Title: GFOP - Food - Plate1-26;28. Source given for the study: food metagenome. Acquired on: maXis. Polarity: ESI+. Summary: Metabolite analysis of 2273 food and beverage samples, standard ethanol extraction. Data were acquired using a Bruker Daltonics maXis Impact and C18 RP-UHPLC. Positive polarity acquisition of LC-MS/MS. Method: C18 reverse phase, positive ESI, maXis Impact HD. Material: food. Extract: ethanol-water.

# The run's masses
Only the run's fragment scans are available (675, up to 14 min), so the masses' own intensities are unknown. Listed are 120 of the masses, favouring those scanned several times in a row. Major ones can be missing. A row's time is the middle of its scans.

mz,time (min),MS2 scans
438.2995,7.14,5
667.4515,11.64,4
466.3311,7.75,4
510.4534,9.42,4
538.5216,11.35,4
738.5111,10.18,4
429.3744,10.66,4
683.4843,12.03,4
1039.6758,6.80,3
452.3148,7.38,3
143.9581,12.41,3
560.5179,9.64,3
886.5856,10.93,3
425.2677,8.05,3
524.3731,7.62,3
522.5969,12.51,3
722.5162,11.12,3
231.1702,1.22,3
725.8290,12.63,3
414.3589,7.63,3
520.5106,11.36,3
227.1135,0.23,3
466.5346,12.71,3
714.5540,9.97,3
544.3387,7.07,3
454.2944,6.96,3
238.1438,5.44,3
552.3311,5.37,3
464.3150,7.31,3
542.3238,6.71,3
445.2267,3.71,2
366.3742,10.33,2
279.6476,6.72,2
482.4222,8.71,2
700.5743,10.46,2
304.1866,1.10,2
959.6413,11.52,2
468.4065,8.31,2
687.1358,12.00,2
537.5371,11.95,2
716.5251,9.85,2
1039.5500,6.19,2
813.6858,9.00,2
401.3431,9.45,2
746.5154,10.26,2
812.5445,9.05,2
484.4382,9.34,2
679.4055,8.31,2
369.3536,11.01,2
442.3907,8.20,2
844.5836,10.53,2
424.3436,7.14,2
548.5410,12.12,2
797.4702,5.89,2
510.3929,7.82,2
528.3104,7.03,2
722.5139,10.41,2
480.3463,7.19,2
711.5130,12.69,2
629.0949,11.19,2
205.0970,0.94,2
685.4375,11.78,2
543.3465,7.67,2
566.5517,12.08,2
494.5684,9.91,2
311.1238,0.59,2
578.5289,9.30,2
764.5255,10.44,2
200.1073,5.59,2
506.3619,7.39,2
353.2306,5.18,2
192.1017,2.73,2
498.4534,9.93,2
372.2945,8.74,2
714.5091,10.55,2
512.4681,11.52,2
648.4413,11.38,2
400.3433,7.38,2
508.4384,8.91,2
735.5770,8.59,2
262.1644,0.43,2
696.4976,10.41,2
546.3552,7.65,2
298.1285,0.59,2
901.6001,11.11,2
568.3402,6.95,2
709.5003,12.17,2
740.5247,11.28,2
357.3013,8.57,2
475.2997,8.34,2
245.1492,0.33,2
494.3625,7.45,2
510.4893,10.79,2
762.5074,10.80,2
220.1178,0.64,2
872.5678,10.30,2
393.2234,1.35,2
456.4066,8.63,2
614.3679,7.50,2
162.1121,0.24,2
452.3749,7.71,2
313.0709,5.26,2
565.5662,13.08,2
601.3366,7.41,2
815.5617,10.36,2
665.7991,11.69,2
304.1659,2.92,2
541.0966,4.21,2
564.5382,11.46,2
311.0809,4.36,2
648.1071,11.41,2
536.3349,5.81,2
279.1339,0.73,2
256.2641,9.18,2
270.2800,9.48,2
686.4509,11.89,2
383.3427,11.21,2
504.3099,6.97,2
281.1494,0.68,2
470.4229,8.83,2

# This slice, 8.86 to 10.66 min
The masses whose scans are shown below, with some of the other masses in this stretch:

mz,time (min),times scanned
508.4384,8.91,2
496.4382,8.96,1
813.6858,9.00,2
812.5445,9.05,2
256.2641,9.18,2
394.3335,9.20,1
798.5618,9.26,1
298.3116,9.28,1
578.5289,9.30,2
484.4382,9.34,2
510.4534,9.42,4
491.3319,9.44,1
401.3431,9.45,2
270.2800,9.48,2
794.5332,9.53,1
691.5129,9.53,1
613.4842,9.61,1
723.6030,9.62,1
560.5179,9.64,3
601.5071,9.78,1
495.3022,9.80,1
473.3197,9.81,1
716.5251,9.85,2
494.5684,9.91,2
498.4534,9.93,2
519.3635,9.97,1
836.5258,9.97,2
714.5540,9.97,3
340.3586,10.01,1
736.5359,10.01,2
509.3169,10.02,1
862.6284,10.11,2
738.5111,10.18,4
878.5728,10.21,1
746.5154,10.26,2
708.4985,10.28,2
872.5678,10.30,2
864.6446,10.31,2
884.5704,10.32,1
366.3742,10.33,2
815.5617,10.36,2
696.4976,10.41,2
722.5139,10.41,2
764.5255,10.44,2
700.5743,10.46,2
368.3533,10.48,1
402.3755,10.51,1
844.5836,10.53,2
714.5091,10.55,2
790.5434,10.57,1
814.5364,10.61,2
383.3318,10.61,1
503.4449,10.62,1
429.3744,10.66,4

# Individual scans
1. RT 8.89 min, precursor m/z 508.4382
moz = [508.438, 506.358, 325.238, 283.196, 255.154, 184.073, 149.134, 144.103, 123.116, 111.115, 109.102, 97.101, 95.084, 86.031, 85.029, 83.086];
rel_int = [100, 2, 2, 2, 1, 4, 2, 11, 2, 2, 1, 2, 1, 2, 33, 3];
Composition C31H58NO4+; not identified further. Confidence 0.99. Likely class: Fatty Acyls.
Assigned peaks:
- 83.086: C6H11+
- 85.029: C4H5O2+
- 95.084: C7H11+
- 97.101: C7H13+
- 109.102: C8H13+
- 123.116: C9H15+
- 144.103: C7H14NO2+
- 149.134: C11H17+
- 325.238: C19H33O4+ (C12H25N lost)
- 508.438: C31H58NO4+ precursor

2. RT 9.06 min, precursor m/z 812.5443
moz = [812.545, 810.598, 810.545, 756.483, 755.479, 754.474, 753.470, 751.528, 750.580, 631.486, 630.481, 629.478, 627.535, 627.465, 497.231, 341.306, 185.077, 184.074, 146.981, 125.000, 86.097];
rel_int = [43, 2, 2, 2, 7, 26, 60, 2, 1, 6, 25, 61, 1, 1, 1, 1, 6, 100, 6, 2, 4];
Ion formula probably C42H80NNaO10P+. Confidence 0.62. Likely class: Glycerophospholipids.
Assigned peaks:
- 146.981: C2H5NaO4P+
- 753.470: C39H71NaO10P+ (C3H9N lost)
- 812.545: C42H80NNaO10P+ precursor

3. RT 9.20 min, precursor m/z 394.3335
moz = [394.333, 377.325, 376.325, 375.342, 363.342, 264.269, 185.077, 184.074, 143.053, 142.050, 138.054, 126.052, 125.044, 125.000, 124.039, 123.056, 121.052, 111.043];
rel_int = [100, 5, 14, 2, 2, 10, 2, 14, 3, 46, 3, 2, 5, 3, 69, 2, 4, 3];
Ion formula probably C24H44NO3+. Confidence 0.53.
Assigned peaks:
- 124.039: C6H6NO2+
- 142.050: C6H8NO3+
- 264.269: C18H34N+ (C6H10O3 lost)
- 394.333: C24H44NO3+ precursor

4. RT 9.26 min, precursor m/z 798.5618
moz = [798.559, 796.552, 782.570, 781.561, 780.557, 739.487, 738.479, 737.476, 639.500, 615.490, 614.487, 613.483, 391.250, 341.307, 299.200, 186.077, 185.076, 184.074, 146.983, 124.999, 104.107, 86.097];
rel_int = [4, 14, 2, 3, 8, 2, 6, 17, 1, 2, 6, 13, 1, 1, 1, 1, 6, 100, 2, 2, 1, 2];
Probably PC 36:4;O, C44H80NO9P, as [M+H]+. Confidence 0.80.
Assigned peaks:
- 184.074: C5H15NO4P+
- 780.557: C44H79NO8P+ (H2O lost)

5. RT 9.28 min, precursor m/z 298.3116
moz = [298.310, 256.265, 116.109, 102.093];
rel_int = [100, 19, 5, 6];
Likely formula C19H39NO ([M+H]+, ion C19H40NO+). A better scan would help confirm this. Confidence 0.92.
Assigned peaks:
- 256.265: C16H34NO+ (C3H6 lost)
- 298.310: C19H40NO+ precursor

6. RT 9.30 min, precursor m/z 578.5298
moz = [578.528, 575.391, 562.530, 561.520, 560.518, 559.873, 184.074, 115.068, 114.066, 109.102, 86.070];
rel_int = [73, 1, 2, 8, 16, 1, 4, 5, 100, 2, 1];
Precursor loses H2O to 560.518. Tentative formulas, best first: C35H68N3O3+ 0.55. If right, neutral C35H67N3O3, [M+H]+. If C35H68N3O3+: fragments: 560.518 C35H66N3O2+, 114.066 C4H8N3O+.

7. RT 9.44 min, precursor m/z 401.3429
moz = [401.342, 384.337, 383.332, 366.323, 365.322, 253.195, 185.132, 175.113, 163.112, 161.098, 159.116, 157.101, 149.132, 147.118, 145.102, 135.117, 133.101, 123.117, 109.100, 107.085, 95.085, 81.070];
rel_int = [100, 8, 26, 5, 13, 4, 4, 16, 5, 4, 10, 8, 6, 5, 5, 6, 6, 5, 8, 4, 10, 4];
Likely formula C27H44O2 ([M+H]+, ion C27H45O2+). Confidence 0.89. Likely class: Steroids and steroid derivatives. A better scan would help confirm this.
Chance of each structure for C27H44O2 [M+H]+:
- 7-Oxocholesterol, CC(C)CCCC(C)C1CCC2C3C(=O)C=C4CC(O)CCC4(C)C3CCC12C 0.48
- CC(C)CCCC(C)C1CCC2C3=C(C(=O)CC21C)C1(C)CCC(O)CC1CC3 0.06
- CC(C)CCCC(C)C1CC(O)C2C3CC=C4CC(=O)CCC4(C)C3CCC12C 0.06
- alfacalcidol, C=C1C(=CC=C2CCCC3(C)C2CCC3C(C)CCCC(C)C)CC(O)CC1O 0.04
- CC(C)CCCC(C)C1CCC2C3C(=O)C=C4CCCC(O)C4(C)C3CCC12C 0.04
- not listed 0.32
Assigned peaks:
- 81.070: C6H9+
- 95.085: C7H11+
- 107.085: C8H11+
- 109.100: C8H13+
- 123.117: C9H15+
- 133.101: C10H13+
- 135.117: C10H15+
- 145.102: C11H13+
- 147.118: C11H15+
- 149.132: C11H17+
- 157.101: C12H13+
- 159.116: C12H15+
- 163.112: C11H15O+
- 175.113: C12H15O+
- 185.132: C14H17+
- 365.322: C27H41+ (2 H2O lost)
- 383.332: C27H43O+ (H2O lost)
- 401.342: C27H45O2+ precursor

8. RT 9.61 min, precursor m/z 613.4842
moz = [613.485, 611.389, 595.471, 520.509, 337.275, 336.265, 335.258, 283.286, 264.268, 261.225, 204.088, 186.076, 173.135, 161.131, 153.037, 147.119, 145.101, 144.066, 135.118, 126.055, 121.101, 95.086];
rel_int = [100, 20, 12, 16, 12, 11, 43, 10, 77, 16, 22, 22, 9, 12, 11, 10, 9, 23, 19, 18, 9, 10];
Composition C39H65O5+; not identified further. A better scan would help confirm this. Much of the strong signal is not assigned to this ion.

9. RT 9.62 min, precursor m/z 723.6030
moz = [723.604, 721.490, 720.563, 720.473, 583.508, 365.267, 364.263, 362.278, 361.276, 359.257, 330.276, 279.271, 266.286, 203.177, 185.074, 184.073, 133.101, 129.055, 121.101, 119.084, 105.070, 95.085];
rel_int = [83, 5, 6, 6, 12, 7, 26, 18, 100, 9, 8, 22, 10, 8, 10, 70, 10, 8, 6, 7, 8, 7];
Fragments with one fitting formula: 133.101 C10H13+, 121.101 C9H13+, 105.070 C8H9+.

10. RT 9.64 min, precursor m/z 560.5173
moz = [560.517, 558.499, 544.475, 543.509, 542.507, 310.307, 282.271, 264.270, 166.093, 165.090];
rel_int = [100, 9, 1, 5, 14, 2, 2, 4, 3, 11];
Reads as inorganic or metal-containing ion. Confidence 0.80.

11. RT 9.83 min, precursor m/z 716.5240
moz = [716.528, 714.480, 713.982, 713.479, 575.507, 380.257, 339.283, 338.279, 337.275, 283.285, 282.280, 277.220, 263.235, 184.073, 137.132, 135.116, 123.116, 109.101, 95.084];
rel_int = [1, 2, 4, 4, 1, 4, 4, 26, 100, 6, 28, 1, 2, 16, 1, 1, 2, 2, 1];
[M+H]+ of C39H74NO8P; a weak lead is CCCCCC=CCC=CCCCCCCCC(=O)OCC(O)COP(=O)(O)OCCNC(=O)CCCCCCCCCCCCCCC or something close to it. Confidence 0.63. Likely class: Glycerophospholipids.
Assigned peaks:
- 184.073: C5H15NO4P+
- 282.280: C18H36NO+
- 337.275: C21H37O3+
- 716.528: C39H75NO8P+ precursor

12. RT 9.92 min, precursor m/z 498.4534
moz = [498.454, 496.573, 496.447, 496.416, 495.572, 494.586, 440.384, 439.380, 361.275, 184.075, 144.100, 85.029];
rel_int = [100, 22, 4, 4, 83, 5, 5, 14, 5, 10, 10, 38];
Ion formula probably C30H60NO4+.

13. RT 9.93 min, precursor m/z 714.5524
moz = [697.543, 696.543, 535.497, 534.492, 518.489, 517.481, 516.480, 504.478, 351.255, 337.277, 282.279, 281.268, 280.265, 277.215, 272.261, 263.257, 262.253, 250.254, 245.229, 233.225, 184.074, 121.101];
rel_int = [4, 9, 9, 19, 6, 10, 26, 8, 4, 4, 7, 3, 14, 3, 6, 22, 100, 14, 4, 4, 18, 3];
A weak lead: HexCer 34:2;O3, C40H75NO9, [M+H]+. Confidence 0.52.
Assigned peaks:
- 233.225: C17H29+
- 250.254: C17H32N+
- 262.253: C18H32N+
- 272.261: C16H34NO2+
- 280.265: C18H34NO+
- 282.279: C18H36NO+
- 504.478: C33H62NO2+
- 516.480: C34H62NO2+ (C6H14O7 lost)
- 518.489: C34H64NO2+ (C6H12O7 lost)
- 534.492: C34H64NO3+ (C6H12O6 lost)
- 696.543: C40H74NO8+ (H2O lost)

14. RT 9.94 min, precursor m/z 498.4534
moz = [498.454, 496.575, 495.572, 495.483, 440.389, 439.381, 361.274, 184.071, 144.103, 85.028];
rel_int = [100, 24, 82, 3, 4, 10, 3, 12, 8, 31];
Ion formula probably C30H60NO4+.

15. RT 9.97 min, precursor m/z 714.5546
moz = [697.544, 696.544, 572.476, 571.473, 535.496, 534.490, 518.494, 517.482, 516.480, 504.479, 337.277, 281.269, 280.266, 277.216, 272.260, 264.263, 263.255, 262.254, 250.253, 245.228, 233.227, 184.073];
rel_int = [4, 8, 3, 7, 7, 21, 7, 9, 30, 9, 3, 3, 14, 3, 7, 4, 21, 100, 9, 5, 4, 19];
A weak lead: HexCer 34:2;O3, C40H75NO9, [M+H]+. Confidence 0.52.
Assigned peaks:
- 233.227: C17H29+
- 245.228: C18H29+
- 250.253: C17H32N+
- 262.254: C18H32N+
- 272.260: C16H34NO2+
- 280.266: C18H34NO+
- 504.479: C33H62NO2+
- 516.480: C34H62NO2+ (C6H14O7 lost)
- 518.494: C34H64NO2+ (C6H12O7 lost)
- 534.490: C34H64NO3+ (C6H12O6 lost)
- 571.473: C37H63O4+
- 696.544: C40H74NO8+ (H2O lost)

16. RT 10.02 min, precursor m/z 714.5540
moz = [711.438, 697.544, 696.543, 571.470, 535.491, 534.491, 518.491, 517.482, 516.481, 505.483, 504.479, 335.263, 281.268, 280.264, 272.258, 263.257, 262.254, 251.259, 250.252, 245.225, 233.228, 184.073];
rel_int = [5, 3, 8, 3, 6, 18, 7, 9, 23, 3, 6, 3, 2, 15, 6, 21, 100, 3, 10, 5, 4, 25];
A weak lead: HexCer 34:2;O3, C40H75NO9, [M+H]+. Confidence 0.52.
Assigned peaks:
- 245.225: C18H29+
- 250.252: C17H32N+
- 262.254: C18H32N+
- 272.258: C16H34NO2+
- 280.264: C18H34NO+
- 504.479: C33H62NO2+
- 516.481: C34H62NO2+ (C6H14O7 lost)
- 518.491: C34H64NO2+ (C6H12O7 lost)
- 534.491: C34H64NO3+ (C6H12O6 lost)
- 535.491: C38H63O+
- 696.543: C40H74NO8+ (H2O lost)

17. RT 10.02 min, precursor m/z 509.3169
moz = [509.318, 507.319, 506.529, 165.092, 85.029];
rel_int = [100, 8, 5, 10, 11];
Composition C30H47NaO3P+; not identified further. This ion alone may not settle the call.

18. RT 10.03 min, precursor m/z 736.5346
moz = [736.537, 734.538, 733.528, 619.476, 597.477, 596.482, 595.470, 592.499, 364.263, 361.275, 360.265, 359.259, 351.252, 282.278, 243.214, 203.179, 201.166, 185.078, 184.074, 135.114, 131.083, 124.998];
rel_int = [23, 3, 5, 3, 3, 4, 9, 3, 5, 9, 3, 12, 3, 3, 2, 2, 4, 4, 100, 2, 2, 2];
Elutes with scan 13, and together they fit one molecule, C40H75NO9, as [M+H]+ there and [M+Na]+ here. From this scan alone: Ion formula probably C42H75NO7P+. A better scan would help confirm this. Confidence 0.60.
Assigned peaks:
- 184.074: C5H15NO4P+
- 359.259: C23H35O3+
- 361.275: C23H37O3+

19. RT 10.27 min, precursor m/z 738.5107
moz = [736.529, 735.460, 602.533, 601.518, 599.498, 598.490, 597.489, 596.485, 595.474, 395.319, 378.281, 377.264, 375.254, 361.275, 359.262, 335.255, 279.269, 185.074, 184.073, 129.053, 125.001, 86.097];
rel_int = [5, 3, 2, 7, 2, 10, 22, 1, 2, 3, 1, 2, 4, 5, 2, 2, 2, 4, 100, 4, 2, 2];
Ion formula probably C41H73NO8P+. Confidence 0.88. Likely class: Glycerophospholipids. A better scan would help confirm this.
Assigned peaks:
- 129.053: C6H9O3+
- 184.073: C5H15NO4P+
- 361.275: C23H37O3+
- 597.489: C39H65O4+ (C2H8NO4P lost)
- 601.518: C39H69O4+ (C2H4NO4P lost)

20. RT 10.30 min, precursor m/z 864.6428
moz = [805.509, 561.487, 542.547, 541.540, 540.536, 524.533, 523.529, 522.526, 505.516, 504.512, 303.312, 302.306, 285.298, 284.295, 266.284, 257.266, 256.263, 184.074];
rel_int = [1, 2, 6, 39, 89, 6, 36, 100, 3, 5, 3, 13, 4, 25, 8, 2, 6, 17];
A weak lead: Hex2Cer 34:0;O2, C46H89NO13, [M+H]+. Confidence 0.63.
Assigned peaks:
- 256.263: C16H34NO+
- 266.284: C18H36N+
- 284.295: C18H38NO+
- 302.306: C18H40NO2+
- 504.512: C34H66NO+
- 522.526: C34H68NO2+
- 540.536: C34H70NO3+

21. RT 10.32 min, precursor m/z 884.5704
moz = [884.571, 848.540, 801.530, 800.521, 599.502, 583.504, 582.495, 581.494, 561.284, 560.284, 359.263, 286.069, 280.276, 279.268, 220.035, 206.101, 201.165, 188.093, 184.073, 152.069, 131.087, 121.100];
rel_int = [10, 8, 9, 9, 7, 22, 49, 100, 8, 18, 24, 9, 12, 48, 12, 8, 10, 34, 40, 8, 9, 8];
Likely formula C47H82NO12P ([M+H]+, ion C47H83NO12P+). Confidence 0.77.
Chance of each structure for C47H82NO12P [M+H]+:
- CCC=CCC=CCC=CCC=CCC=CCCCC(=O)OC(COC=CCCCCCCCCCCCCCC)COP(=O)(O)OCCNCC1(O)OCC(O)C(O)C1O (in silico) 0.17
- not listed 0.83
Assigned peaks:
- 121.100: C9H13+
- 152.069: C8H10NO2+
- 184.073: C5H15NO4P+
- 188.093: C8H14NO4+
- 201.165: C15H21+
- 206.101: C8H16NO5+
- 220.035: C7H11NO5P+
- 279.268: C19H35O+
- 560.284: C23H47NO12P+
- 561.284: C27H46O10P+
- 599.502: C39H67O4+
- 800.521: C46H75NO8P+
- 801.530: C43H78O11P+ (C4H5NO lost)
- 848.540: C47H79NO10P+ (2 H2O lost)
- 884.571: C47H83NO12P+ precursor

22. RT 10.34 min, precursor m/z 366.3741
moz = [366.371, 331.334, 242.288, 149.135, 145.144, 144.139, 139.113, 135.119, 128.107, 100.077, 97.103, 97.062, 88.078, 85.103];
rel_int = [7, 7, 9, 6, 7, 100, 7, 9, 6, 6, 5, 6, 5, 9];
Composition C24H48NO+; not identified further. A better scan would help confirm this. Confidence 0.92.
Assigned peaks:
- 128.107: C7H14NO+
- 144.139: C8H18NO+
- 331.334: C24H43+ (H2O + NH3 lost)
- 366.371: C24H48NO+ precursor

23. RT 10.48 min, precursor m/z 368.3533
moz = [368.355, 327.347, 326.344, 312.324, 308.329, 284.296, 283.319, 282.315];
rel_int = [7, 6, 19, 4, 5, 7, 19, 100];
Likely formula C23H45NO2 ([M+H]+, ion C23H46NO2+). Confidence 0.74.
Assigned peaks:
- 282.315: C19H40N+ (C4H6O2 lost)
- 284.296: C18H38NO+ (C5H8O lost)
- 308.329: C21H42N+ (C2H4O2 lost)
- 326.344: C21H44NO+ (C2H2O lost)
- 368.355: C23H46NO2+ precursor

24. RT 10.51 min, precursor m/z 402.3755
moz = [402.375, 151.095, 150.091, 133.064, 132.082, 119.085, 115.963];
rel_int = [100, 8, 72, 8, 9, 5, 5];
Likely formula C27H47NO ([M+H]+, ion C27H48NO+). Confidence 0.76.
Chance of each structure for C27H47NO [M+H]+:
- N-octadecyl-3-phenylpropanamide, CCCCCCCCCCCCCCCCCCNC(=O)CCc1ccccc1 0.18
- CCCCCCCCCCCCCCCCCCNC(=O)c1ccc(CC)cc1 (in silico) 0.11
- not listed 0.71
Assigned peaks:
- 119.085: C9H11+
- 132.082: C9H10N+
- 133.064: C9H9O+
- 150.091: C9H12NO+
- 402.375: C27H48NO+ precursor

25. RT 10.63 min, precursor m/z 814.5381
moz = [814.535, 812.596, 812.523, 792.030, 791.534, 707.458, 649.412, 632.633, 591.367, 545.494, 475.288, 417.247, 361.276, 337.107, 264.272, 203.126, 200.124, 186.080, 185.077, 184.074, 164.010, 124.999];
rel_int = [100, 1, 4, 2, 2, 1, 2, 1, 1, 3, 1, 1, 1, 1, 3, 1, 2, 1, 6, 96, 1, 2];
Ion formula probably C47H77NO8P+. A better scan would help confirm this. Confidence 0.79.
Assigned peaks:
- 184.074: C5H15NO4P+
- 814.535: C47H77NO8P+ precursor

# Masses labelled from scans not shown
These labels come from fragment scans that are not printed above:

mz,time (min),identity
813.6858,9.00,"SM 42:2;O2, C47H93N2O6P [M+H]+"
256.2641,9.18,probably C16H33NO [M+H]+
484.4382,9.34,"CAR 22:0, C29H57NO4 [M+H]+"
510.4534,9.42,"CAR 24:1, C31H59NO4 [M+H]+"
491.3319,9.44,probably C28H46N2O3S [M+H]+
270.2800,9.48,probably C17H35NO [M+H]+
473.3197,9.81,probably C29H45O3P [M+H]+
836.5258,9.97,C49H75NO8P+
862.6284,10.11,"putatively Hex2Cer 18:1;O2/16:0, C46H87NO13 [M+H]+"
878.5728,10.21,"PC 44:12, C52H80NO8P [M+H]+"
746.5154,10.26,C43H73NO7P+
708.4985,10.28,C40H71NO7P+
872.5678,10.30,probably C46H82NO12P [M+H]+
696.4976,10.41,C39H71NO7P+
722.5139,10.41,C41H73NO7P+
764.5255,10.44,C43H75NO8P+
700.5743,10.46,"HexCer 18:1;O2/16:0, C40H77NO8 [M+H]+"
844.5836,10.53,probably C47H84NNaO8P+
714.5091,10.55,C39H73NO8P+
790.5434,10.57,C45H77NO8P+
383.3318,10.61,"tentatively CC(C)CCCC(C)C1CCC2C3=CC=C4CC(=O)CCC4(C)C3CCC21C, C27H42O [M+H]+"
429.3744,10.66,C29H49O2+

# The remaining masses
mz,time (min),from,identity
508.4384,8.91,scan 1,C31H58NO4+
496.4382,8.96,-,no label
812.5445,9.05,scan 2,tentatively C42H80NNaO10P+
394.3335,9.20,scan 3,tentatively C24H44NO3+
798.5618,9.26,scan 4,"likely PC 36:4;O, C44H80NO9P [M+H]+"
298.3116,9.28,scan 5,probably C19H39NO [M+H]+
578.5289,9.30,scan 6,no label
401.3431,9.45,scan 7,probably C27H44O2 [M+H]+
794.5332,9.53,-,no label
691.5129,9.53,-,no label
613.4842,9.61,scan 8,probably C39H65O5+ (the spectrum may be mixed)
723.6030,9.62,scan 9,no label
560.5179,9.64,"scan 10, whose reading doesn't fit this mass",no label
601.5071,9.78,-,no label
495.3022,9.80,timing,probably [M+Na]+ of the molecule that gives 473.3197 (C29H45O3P)
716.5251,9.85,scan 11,"tentatively CCCCCC=CCC=CCCCCCCCC(=O)OCC(O)COP(=O)(O)OCCNC(=O)CCCCCCCCCCCCCCC or an isomer, C39H74NO8P [M+H]+"
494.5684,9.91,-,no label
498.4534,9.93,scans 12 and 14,tentatively C30H60NO4+
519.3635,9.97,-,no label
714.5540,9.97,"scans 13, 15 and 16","tentatively HexCer 34:2;O3, C40H75NO9 [M+H]+"
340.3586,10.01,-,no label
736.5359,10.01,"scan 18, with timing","tentatively C42H75NO7P+, though it may just be [M+Na]+ of the molecule that gives 714.5540 (tentatively HexCer 34:2;O3)"
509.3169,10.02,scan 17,probably C30H47NaO3P+
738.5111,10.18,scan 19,tentatively C41H73NO8P+
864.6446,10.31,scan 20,"tentatively Hex2Cer 34:0;O2, C46H89NO13 [M+H]+"
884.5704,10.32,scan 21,probably C47H82NO12P [M+H]+
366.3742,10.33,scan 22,probably C24H48NO+
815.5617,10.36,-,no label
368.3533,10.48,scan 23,probably C23H45NO2 [M+H]+
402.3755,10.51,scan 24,probably C27H47NO [M+H]+
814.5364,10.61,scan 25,tentatively C47H77NO8P+
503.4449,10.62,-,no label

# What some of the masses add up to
- At 9.81 min, 2 masses probably come from one molecule, C29H45O3P: 473.3197 [M+H]+ and 495.3022 [M+Na]+.